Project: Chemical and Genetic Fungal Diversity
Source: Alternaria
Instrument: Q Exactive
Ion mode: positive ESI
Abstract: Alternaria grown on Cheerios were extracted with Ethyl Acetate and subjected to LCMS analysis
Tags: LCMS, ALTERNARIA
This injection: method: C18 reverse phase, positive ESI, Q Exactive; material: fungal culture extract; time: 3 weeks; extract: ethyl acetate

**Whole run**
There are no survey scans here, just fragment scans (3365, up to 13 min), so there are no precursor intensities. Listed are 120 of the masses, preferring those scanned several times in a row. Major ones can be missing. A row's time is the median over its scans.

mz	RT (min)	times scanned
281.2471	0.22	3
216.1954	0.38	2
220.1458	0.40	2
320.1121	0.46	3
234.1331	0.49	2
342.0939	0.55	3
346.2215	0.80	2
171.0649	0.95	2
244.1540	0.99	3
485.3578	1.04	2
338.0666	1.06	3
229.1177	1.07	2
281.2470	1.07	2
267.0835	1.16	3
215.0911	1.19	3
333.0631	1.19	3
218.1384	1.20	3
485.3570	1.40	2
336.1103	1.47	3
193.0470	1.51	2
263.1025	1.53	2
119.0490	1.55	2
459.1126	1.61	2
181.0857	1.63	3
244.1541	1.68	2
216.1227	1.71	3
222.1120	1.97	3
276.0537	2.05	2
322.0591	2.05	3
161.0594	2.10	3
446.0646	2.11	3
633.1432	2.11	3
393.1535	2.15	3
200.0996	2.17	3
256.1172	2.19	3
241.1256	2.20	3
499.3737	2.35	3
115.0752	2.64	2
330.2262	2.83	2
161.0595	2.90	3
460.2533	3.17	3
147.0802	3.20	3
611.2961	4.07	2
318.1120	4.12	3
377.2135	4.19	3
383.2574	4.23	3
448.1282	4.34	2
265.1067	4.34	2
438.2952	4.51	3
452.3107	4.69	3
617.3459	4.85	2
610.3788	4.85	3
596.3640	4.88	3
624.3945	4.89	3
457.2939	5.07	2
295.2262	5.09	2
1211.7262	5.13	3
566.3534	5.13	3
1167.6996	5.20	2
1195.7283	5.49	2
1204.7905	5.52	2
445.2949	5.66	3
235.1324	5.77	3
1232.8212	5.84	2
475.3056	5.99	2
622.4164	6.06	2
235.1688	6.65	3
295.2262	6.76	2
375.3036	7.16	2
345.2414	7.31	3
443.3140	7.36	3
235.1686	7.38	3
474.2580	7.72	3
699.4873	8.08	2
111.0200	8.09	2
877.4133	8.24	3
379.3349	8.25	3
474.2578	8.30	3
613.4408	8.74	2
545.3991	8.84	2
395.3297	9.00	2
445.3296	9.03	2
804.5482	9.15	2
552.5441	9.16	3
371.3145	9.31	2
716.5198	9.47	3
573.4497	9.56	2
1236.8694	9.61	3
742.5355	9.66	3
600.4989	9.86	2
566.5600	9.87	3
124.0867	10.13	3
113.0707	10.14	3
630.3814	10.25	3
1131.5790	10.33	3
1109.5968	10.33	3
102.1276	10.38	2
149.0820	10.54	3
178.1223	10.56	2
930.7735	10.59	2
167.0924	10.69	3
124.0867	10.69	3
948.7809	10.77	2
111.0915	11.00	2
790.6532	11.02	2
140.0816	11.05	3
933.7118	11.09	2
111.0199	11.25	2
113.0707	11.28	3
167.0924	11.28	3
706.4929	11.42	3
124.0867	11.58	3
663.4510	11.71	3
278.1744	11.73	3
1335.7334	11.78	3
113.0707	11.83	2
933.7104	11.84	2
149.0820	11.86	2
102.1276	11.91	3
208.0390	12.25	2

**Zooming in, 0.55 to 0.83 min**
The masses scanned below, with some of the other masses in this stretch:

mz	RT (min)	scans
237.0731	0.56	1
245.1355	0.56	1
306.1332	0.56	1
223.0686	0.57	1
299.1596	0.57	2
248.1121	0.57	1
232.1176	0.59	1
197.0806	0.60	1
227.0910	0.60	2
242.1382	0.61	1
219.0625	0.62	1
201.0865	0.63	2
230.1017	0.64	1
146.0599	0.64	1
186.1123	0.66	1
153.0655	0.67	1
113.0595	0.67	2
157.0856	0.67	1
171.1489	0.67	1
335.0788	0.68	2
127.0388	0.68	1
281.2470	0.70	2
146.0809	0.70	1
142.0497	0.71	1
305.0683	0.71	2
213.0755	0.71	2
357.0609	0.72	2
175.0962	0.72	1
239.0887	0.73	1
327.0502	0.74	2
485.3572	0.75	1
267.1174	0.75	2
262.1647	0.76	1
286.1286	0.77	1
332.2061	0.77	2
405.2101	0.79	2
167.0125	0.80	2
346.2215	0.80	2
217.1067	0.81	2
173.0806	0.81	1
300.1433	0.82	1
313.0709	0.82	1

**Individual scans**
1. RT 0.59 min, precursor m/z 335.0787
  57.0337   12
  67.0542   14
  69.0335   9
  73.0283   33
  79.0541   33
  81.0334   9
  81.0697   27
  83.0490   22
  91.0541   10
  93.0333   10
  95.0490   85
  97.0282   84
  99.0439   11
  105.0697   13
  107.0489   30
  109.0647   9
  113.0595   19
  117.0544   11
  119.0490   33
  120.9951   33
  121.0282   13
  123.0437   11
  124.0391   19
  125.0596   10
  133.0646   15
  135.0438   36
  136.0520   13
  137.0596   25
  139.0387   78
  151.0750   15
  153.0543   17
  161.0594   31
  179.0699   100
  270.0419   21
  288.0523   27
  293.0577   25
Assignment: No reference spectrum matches. Formula candidates: C13H19O8S+ 0.43; C16H16ClN2O4+ 0.09. Fragments with one fitting formula: 153.0543 C8H9O3+, 139.0387 C7H7O3+, 137.0596 C8H9O2+, 125.0596 C7H9O2+, 124.0391 C6H6NO2+, 123.0437 C7H7O2+, 117.0544 C5H9O3+, 113.0595 C6H9O2+, 109.0647 C7H9O+, 107.0489 C7H7O+, 105.0697 C8H9+, 99.0439 C5H7O2+, 97.0282 C5H5O2+, 95.0490 C6H7O+, 93.0333 C6H5O+, 91.0541 C7H7+, 83.0490 C5H7O+, 81.0697 C6H9+, 81.0334 C5H5O+, 79.0541 C6H7+, 73.0283 C3H5O2+, 69.0335 C4H5O+, 67.0542 C5H7+, 57.0337 C3H5O+.

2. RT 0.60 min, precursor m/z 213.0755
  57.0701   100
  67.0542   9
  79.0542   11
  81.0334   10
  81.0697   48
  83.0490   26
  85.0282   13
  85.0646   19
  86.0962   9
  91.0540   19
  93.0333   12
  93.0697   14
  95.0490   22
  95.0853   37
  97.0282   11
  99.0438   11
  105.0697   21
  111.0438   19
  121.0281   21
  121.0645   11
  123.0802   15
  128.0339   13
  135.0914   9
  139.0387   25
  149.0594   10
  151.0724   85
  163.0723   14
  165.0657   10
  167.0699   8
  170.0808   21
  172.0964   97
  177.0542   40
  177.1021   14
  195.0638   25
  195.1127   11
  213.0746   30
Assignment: Ion formula C10H13O5+; adduct and structure open. (p = 0.98).
Peaks:
  213.0746: C10H13O5+ precursor
  177.0542: C10H9O3+ loss of 2 H2O
  167.0699: C9H11O3+ loss of CH2O2
  149.0594: C9H9O2+ loss of CH2O2 + H2O
  139.0387: C7H7O3+ loss of C3H6O2
  123.0802: C8H11O+ loss of C2H2O4
  121.0645: C8H9O+ loss of C2H4O4
  121.0281: C7H5O2+ loss of C3H8O3
  111.0438: C6H7O2+ loss of C4H6O3
  105.0697: C8H9+ loss of C2H4O5
  99.0438: C5H7O2+ loss of C5H6O3
  97.0282: C5H5O2+ loss of C5H8O3
  95.0853: C7H11+ loss of C3H2O5
  95.0490: C6H7O+ loss of C4H6O4
  93.0697: C7H9+ loss of C3H4O5
  93.0333: C6H5O+ loss of C4H8O4
  91.0540: C7H7+ loss of C3H6O5
  85.0646: C5H9O+ loss of C5H4O4
  85.0282: C4H5O2+ loss of C6H8O3
  83.0490: C5H7O+ loss of C5H6O4
  81.0697: C6H9+ loss of C4H4O5
  81.0334: C5H5O+ loss of C5H8O4
  79.0542: C6H7+ loss of C4H6O5
  67.0542: C5H7+ loss of C5H6O5
  57.0701: C4H9+ loss of C6H4O5

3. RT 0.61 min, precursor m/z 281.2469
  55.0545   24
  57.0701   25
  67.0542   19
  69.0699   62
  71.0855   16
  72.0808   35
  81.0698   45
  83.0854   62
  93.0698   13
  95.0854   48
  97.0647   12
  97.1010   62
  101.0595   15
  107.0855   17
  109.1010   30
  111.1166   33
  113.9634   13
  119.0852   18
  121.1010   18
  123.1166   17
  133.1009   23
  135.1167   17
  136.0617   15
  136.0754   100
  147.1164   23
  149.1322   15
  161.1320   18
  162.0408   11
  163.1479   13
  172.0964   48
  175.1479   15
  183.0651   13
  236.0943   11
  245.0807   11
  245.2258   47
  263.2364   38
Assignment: Ion formula C18H33O2+; adduct and structure open. (p = 1.00).
Peaks:
  263.2364: C18H31O+ loss of H2O
  245.2258: C18H29+ loss of 2 H2O
  163.1479: C12H19+ loss of C6H14O2
  149.1322: C11H17+ loss of C7H16O2
  147.1164: C11H15+
  135.1167: C10H15+ loss of C8H18O2
  133.1009: C10H13+
  123.1166: C9H15+ loss of C9H18O2
  121.1010: C9H13+ loss of C9H20O2
  119.0852: C9H11+
  111.1166: C8H15+ loss of C10H18O2
  109.1010: C8H13+ loss of C10H20O2
  107.0855: C8H11+ loss of C10H22O2
  101.0595: C5H9O2+ loss of C13H24
  97.1010: C7H13+ loss of C11H20O2
  97.0647: C6H9O+ loss of C12H24O
  95.0854: C7H11+ loss of C11H22O2
  93.0698: C7H9+ loss of C11H24O2
  83.0854: C6H11+ loss of C12H22O2
  81.0698: C6H9+
  71.0855: C5H11+
  69.0699: C5H9+
  67.0542: C5H7+
  57.0701: C4H9+
  55.0545: C4H7+

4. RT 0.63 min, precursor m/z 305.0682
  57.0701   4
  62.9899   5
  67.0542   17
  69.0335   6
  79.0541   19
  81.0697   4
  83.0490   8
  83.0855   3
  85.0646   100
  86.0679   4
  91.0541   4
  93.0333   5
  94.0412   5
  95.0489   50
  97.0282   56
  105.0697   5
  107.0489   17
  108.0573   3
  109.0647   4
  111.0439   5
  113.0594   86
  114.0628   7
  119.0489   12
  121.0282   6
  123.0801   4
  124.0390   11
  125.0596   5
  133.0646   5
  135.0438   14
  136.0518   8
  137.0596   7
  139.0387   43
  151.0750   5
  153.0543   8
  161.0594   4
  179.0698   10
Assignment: C12H17O7S+; most likely C12H16O7S as [M+H]+. No structure assigned. This ion alone may not settle the call. (p = 0.71).
Peaks:
  179.0698: C10H11O3+ loss of C2H6O4S
  153.0543: C8H9O3+ loss of C4H8O4S
  151.0750: C9H11O2+ loss of C3H6O5S
  139.0387: C7H7O3+ loss of C5H10O4S
  137.0596: C8H9O2+ loss of C4H8O5S
  135.0438: C8H7O2+ loss of C4H10O5S
  133.0646: C9H9O+ loss of C3H8O6S
  125.0596: C7H9O2+ loss of C5H8O5S
  121.0282: C7H5O2+ loss of C5H12O5S
  119.0489: C8H7O+ loss of C4H10O6S
  113.0594: C6H9O2+ loss of C6H8O5S
  111.0439: C6H7O2+ loss of C6H10O5S
  109.0647: C7H9O+ loss of C5H8O6S
  107.0489: C7H7O+ loss of C5H10O6S
  105.0697: C8H9+ loss of C4H8O7S
  97.0282: C5H5O2+
  95.0489: C6H7O+
  93.0333: C6H5O+
  91.0541: C7H7+
  85.0646: C5H9O+
  83.0490: C5H7O+
  81.0697: C6H9+
  79.0541: C6H7+
  69.0335: C4H5O+
  67.0542: C5H7+
  62.9899: CH3OS+
  57.0701: C4H9+

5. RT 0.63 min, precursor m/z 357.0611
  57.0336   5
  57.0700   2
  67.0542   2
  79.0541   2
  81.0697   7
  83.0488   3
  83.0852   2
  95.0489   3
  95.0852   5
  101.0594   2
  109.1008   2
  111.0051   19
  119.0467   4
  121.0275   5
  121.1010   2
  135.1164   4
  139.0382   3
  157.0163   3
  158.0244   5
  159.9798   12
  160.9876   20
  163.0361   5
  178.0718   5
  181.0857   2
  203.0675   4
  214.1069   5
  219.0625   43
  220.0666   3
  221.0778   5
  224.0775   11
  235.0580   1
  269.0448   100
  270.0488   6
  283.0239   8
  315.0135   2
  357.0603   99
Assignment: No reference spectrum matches. Formula: undetermined. Fragments with one fitting formula: 95.0852 C7H11+, 81.0697 C6H9+.

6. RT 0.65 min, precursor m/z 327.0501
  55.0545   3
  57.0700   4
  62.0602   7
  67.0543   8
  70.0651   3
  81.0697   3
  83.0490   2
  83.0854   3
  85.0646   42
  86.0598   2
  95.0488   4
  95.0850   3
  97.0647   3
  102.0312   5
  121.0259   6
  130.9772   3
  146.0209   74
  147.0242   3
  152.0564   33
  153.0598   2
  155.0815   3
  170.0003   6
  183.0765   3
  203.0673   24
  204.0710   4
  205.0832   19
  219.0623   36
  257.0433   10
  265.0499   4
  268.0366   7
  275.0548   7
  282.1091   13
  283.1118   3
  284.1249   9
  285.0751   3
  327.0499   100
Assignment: Appears at about the same time as scan 4, and the two masses fit one molecule, C12H16O7S, as [M+H]+ there and [M+Na]+ here. So this ion is probably C12H16NaO7S+.
Peaks:
  327.0499: C12H16NaO7S+ precursor
  265.0499: C11H14NaO4S+ loss of CH2O3
  219.0623: C10H12NaO4+ loss of C2H4O3S
  205.0832: C10H14NaO3+ loss of C2H2O4S
  203.0673: C10H12NaO3+ loss of C2H4O4S
  121.0259: C5H6NaO2+
  95.0488: C6H7O+
  85.0646: C5H9O+
  67.0543: C5H7+
  57.0700: C4H9+
  55.0545: C4H7+

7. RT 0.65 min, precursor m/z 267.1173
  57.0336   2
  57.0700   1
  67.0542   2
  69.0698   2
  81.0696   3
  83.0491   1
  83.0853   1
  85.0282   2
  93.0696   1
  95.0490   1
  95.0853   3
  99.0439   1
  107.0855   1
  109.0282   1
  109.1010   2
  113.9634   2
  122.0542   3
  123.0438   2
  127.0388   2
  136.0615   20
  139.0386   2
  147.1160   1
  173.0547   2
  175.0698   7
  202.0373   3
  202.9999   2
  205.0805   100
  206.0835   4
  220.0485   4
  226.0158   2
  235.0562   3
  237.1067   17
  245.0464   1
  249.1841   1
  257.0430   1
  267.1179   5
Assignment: C8H16N6NaO3+; most likely C8H16N6O3 as [M+Na]+. No structure assigned. (p = 0.77).
Peaks:
  267.1179: C8H16N6NaO3+ precursor
  237.1067: C7H14N6NaO2+ loss of CH2O
  205.0805: C6H10N6NaO+ loss of C2H6O2
  136.0615: C5H6N5+
Structure candidates for C8H16N6O3 [M+Na]+, most likely first:
  COCN(COC)c1nc(N)nc(NCO)n1: 0.47
  COCNc1nc(NCO)nc(NCOC)n1: 0.10
  COCNc1nc(N)nc(N(CO)COC)n1: 0.05
  none of these: 0.38

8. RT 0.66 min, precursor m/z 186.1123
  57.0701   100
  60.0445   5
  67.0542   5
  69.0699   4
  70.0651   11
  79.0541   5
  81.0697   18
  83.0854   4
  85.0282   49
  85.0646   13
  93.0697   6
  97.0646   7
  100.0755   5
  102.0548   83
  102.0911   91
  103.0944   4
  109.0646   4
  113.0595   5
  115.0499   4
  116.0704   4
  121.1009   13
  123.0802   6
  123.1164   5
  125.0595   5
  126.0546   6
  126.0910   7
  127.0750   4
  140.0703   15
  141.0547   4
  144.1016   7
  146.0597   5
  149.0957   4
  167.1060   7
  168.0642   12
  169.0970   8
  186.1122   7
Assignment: C9H16NO3+; most likely C9H15NO3 as [M+H]+. No structure assigned. (p = 0.81).
Peaks:
  186.1122: C9H16NO3+ precursor
  144.1016: C7H14NO2+ loss of C2H2O
  141.0547: C7H9O3+ loss of C2H7N
  140.0703: C7H10NO2+ loss of C2H6O
  127.0750: C7H11O2+ loss of C2H5NO
  126.0910: C7H12NO+ loss of C2H4O2
  126.0546: C6H8NO2+ loss of C3H8O
  125.0595: C7H9O2+ loss of C2H7NO
  123.0802: C8H11O+ loss of CH5NO2
  116.0704: C5H10NO2+ loss of C4H6O
  113.0595: C6H9O2+ loss of C3H7NO
  109.0646: C7H9O+ loss of C2H7NO2
  102.0911: C5H12NO+ loss of C4H4O2
  102.0548: C4H8NO2+ loss of C5H8O
  100.0755: C5H10NO+ loss of C4H6O2
  97.0646: C6H9O+ loss of C3H7NO2
  93.0697: C7H9+ loss of C2H7NO3
  85.0646: C5H9O+ loss of C4H7NO2
  85.0282: C4H5O2+ loss of C5H11NO
  81.0697: C6H9+ loss of C3H7NO3
  79.0541: C6H7+ loss of C3H9NO3
  70.0651: C4H8N+ loss of C5H8O3
  69.0699: C5H9+ loss of C4H7NO3
  67.0542: C5H7+ loss of C4H9NO3
  60.0445: C2H6NO+ loss of C7H10O2
  57.0701: C4H9+ loss of C5H7NO3
Structure candidates for C9H15NO3 [M+H]+, most likely first:
  CC(=O)CC(=O)NC(=O)CC(C)C (in silico): 0.07
  2-methyl-N-(3-oxobutanoyl)butanamide, CCC(C)C(=O)NC(=O)CC(C)=O: 0.06
  N-(3-oxobutanoyl)pentanamide, CCCCC(=O)NC(=O)CC(C)=O: 0.04
  none of these: 0.83

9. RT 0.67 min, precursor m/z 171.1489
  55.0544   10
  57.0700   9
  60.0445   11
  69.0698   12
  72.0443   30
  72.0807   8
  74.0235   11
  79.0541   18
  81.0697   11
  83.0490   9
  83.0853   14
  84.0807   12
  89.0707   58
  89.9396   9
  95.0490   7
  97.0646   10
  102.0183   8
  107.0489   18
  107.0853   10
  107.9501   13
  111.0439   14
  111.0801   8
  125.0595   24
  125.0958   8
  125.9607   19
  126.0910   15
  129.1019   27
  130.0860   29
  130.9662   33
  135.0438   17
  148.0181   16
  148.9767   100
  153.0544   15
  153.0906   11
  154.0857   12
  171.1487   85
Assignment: Ion formula probably C9H19N2O+. A better scan would help confirm this. Much of the strong signal is not assigned to this ion.

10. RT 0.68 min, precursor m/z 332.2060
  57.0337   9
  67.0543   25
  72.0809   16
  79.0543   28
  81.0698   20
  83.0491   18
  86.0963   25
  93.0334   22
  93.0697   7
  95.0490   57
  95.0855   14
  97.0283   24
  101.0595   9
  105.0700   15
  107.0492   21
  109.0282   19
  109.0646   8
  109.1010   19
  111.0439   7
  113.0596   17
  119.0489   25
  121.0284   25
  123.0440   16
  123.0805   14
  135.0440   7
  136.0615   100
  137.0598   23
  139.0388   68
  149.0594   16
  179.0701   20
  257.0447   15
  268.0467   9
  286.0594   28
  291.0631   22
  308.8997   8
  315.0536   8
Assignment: Ion formula probably C16H30NO6+. A better scan would help confirm this. (p = 0.77).
Peaks:
  179.0701: C10H11O3+
  149.0594: C9H9O2+
  139.0388: C7H7O3+
  137.0598: C8H9O2+
  135.0440: C8H7O2+
  123.0805: C8H11O+
  123.0440: C7H7O2+
  121.0284: C7H5O2+
  119.0489: C8H7O+
  113.0596: C6H9O2+
  111.0439: C6H7O2+
  109.1010: C8H13+
  109.0646: C7H9O+
  109.0282: C6H5O2+
  107.0492: C7H7O+
  105.0700: C8H9+
  101.0595: C5H9O2+
  97.0283: C5H5O2+
  95.0855: C7H11+
  95.0490: C6H7O+
  93.0697: C7H9+
  93.0334: C6H5O+
  83.0491: C5H7O+
  81.0698: C6H9+
  79.0543: C6H7+
  67.0543: C5H7+
  57.0337: C3H5O+

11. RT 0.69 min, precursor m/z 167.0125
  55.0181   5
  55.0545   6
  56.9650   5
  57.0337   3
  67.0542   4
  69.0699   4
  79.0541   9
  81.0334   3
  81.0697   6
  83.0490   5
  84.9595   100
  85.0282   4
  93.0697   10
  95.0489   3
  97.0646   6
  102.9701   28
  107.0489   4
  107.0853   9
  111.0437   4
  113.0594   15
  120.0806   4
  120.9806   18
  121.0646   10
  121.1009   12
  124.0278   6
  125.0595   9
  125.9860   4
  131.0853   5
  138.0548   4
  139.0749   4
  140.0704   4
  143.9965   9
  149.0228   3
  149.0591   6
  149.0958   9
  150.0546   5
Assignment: Likely calcium adduct ion: CaC5H7N2O2+. A better scan would help confirm this. (p = 0.87)

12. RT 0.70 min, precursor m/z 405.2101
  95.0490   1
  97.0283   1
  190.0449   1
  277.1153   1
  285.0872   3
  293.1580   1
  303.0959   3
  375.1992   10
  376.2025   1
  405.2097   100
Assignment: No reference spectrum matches. Formula: undetermined. Losses from the precursor: CH2O to 375.1992. Fragments with one fitting formula: 97.0283 C5H5O2+.

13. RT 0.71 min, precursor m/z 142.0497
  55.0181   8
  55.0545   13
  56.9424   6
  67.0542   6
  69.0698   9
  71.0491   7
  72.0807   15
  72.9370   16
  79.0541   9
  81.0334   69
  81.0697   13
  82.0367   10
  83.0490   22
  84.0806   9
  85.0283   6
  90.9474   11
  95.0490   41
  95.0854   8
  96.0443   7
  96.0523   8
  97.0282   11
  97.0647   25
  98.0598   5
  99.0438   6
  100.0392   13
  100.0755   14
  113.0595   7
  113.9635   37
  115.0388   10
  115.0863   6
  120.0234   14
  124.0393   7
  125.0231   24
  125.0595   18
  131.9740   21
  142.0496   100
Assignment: Ion formula C6H8NO3+; adduct and structure open. A better scan would help confirm this.

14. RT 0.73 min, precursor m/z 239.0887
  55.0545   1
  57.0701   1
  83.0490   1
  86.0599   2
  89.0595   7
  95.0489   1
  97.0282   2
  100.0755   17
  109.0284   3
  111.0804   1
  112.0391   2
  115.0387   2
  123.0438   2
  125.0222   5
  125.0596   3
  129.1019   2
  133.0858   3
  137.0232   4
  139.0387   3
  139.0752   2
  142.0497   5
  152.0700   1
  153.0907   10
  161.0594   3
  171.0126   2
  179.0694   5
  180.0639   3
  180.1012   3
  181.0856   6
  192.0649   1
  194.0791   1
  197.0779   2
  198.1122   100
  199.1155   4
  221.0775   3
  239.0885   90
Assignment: Ion formula C10H16NaO5+; adduct and structure open. This ion alone may not settle the call. Much of the strong signal is not assigned to this ion.

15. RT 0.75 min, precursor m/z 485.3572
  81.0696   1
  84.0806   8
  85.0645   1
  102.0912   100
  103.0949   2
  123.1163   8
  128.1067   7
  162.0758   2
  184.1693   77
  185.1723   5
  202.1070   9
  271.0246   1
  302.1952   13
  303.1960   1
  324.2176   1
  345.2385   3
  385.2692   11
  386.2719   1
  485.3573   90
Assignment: C26H49N2O6+; most likely C26H48N2O6 as [M+H]+. No structure assigned. (p = 0.98). Likely class: Piperidines.
Peaks:
  485.3573: C26H49N2O6+ precursor
  385.2692: C20H37N2O5+ loss of C6H12O
  302.1952: C15H28NO5+ loss of C11H21NO
  202.1070: C9H16NO4+
  184.1693: C11H22NO+
  128.1067: C7H14NO+
  123.1163: C9H15+
  102.0912: C5H12NO+
  84.0806: C5H10N+
Structure candidates for C26H48N2O6 [M+H]+, most likely first:
  CC1(C)CC(OC(=O)CCC(=O)OC2CC(C)(C)N(CCO)C(C)(C)C2)CC(C)(C)N1CCO: 0.49
  CCON1C(C)(C)CC(OC(=O)CCC(=O)OC2CC(C)(C)N(OCC)C(C)(C)C2)CC1(C)C: 0.05
  none of these: 0.46

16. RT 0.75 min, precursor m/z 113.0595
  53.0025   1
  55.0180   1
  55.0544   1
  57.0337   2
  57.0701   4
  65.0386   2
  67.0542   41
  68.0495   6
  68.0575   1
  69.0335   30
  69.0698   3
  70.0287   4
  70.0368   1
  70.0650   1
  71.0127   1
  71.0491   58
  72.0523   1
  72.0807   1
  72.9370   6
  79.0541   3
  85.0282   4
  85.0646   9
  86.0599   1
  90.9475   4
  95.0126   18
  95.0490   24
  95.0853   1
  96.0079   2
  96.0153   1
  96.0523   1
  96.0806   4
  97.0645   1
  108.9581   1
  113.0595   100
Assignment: Ion formula C6H9O2+; adduct and structure open. (p = 1.00).
Peaks:
  113.0595: C6H9O2+ precursor
  95.0490: C6H7O+ loss of H2O
  85.0646: C5H9O+ loss of CO
  85.0282: C4H5O2+ loss of C2H4
  71.0491: C4H7O+ loss of C2H2O
  69.0698: C5H9+ loss of CO2
  69.0335: C4H5O+ loss of C2H4O
  67.0542: C5H7+ loss of CH2O2
  65.0386: C5H5+ loss of CH4O2
  57.0701: C4H9+ loss of C2O2
Structure candidates for C6H10O3 [M+H-H2O]+, most likely first:
  (Hydroxyethyl)methacrylate, C=C(C)C(=O)OCCO: 0.14
  none of these: 0.86

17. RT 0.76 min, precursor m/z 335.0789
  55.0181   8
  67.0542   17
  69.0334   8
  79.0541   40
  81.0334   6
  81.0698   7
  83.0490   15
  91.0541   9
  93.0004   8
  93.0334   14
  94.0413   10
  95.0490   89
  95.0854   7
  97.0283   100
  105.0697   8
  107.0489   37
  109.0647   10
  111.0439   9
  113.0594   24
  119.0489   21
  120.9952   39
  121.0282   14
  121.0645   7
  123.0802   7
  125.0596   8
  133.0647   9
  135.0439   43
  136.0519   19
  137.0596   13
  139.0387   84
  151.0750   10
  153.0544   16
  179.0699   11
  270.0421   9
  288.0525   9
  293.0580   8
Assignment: Level 4: C13H18O8S | [M+H]+.
Peaks:
  179.0699: C10H11O3+ loss of C3H8O5S
  153.0544: C8H9O3+ loss of C5H10O5S
  151.0750: C9H11O2+ loss of C4H8O6S
  139.0387: C7H7O3+ loss of C6H12O5S
  137.0596: C8H9O2+ loss of C5H10O6S
  136.0519: C8H8O2+•
  135.0439: C8H7O2+
  133.0647: C9H9O+
  125.0596: C7H9O2+
  123.0802: C8H11O+
  121.0645: C8H9O+
  121.0282: C7H5O2+
  120.9952: C3H5O3S+
  119.0489: C8H7O+
  113.0594: C6H9O2+
  111.0439: C6H7O2+
  109.0647: C7H9O+
  107.0489: C7H7O+
  105.0697: C8H9+
  97.0283: C5H5O2+
  95.0854: C7H11+
  95.0490: C6H7O+
  93.0334: C6H5O+
  93.0004: C2H5O2S+
  91.0541: C7H7+
  83.0490: C5H7O+
  81.0698: C6H9+
  81.0334: C5H5O+
  79.0541: C6H7+
  69.0334: C4H5O+
  67.0542: C5H7+
  55.0181: C3H3O+

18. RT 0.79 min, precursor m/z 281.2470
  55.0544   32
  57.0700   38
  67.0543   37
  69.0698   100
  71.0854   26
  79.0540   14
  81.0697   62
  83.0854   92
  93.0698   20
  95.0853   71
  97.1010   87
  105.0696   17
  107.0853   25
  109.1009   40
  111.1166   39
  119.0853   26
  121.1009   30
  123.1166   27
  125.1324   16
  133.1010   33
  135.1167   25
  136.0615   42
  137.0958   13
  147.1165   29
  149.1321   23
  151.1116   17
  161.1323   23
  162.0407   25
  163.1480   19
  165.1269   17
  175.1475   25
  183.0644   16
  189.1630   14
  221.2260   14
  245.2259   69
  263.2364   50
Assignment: Ion formula C18H33O2+; adduct and structure open. (p = 1.00). Likely class: Fatty Acyls.
Peaks:
  263.2364: C18H31O+ loss of H2O
  245.2259: C18H29+ loss of 2 H2O
  221.2260: C16H29+ loss of C2H4O2
  165.1269: C11H17O+ loss of C7H16O
  163.1480: C12H19+ loss of C6H14O2
  151.1116: C10H15O+ loss of C8H18O
  149.1321: C11H17+ loss of C7H16O2
  147.1165: C11H15+
  137.0958: C9H13O+ loss of C9H20O
  135.1167: C10H15+ loss of C8H18O2
  133.1010: C10H13+
  125.1324: C9H17+ loss of C9H16O2
  123.1166: C9H15+ loss of C9H18O2
  121.1009: C9H13+ loss of C9H20O2
  119.0853: C9H11+
  111.1166: C8H15+ loss of C10H18O2
  109.1009: C8H13+ loss of C10H20O2
  107.0853: C8H11+ loss of C10H22O2
  105.0696: C8H9+
  97.1010: C7H13+ loss of C11H20O2
  95.0853: C7H11+ loss of C11H22O2
  93.0698: C7H9+ loss of C11H24O2
  83.0854: C6H11+ loss of C12H22O2
  81.0697: C6H9+
  79.0540: C6H7+
  71.0854: C5H11+
  69.0698: C5H9+
  67.0543: C5H7+
  57.0700: C4H9+
  55.0544: C4H7+

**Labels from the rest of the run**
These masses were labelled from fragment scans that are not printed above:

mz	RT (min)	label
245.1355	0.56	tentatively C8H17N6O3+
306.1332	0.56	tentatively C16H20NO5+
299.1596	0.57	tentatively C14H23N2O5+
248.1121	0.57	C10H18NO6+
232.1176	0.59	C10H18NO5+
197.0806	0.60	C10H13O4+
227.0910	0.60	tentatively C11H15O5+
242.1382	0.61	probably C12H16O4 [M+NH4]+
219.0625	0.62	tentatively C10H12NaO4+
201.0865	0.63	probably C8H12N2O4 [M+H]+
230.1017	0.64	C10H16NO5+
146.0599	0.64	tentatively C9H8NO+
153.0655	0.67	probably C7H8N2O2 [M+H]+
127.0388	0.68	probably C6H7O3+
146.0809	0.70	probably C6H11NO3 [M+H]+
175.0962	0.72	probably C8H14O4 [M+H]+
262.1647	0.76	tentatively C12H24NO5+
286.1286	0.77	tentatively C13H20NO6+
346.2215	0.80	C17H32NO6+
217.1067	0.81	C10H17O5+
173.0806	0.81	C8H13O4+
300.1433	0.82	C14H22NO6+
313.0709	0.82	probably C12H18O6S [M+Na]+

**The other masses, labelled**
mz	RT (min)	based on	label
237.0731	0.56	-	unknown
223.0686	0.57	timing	probably [M+Na]+ of the molecule that gives 201.0865 (C8H12N2O4)
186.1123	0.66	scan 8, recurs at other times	probably C9H15NO3 [M+H]+ (perhaps background, or a peak's tail)
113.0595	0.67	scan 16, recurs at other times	C6H9O2+ (perhaps background, or a peak's tail)
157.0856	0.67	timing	probably [M+H-H2O]+ of the molecule that gives 175.0962 (C8H14O4)
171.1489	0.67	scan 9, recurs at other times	tentatively C9H19N2O+ (the spectrum may be mixed) (perhaps background, or a peak's tail)
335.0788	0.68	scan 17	probably C13H18O8S [M+H]+
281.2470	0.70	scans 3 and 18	C18H33O2+
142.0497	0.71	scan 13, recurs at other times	probably C6H8NO3+ (perhaps background, or a peak's tail)
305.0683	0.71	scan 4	probably C12H16O7S [M+H]+
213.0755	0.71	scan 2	C10H13O5+
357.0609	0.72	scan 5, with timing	probably [M+Na]+ of the molecule that gives 335.0788 (C13H18O8S)
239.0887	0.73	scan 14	probably C10H16NaO5+ (the spectrum may be mixed)
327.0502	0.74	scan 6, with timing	probably [M+Na]+ of the molecule that gives 305.0683 (C12H16O7S)
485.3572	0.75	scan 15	probably C26H48N2O6 [M+H]+
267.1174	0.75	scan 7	probably C8H16N6O3 [M+Na]+
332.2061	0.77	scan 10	tentatively C16H30NO6+
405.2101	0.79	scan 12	unknown
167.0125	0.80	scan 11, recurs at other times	probably a calcium adduct ion (perhaps background, or a peak's tail)

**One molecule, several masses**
- At 0.63 min, 2 masses probably come from one molecule, C8H12N2O4: 201.0865 [M+H]+ and 223.0686 [M+Na]+.
- At 0.68 min, 2 masses probably come from one molecule, C13H18O8S: 335.0788 [M+H]+ and 357.0609 [M+Na]+.
- At 0.71 min, 2 masses probably come from one molecule, C12H16O7S: 305.0683 [M+H]+ and 327.0502 [M+Na]+.
- At 0.72 min, 2 masses probably come from one molecule, C8H14O4: 175.0962 [M+H]+ and 157.0856 [M+H-H2O]+.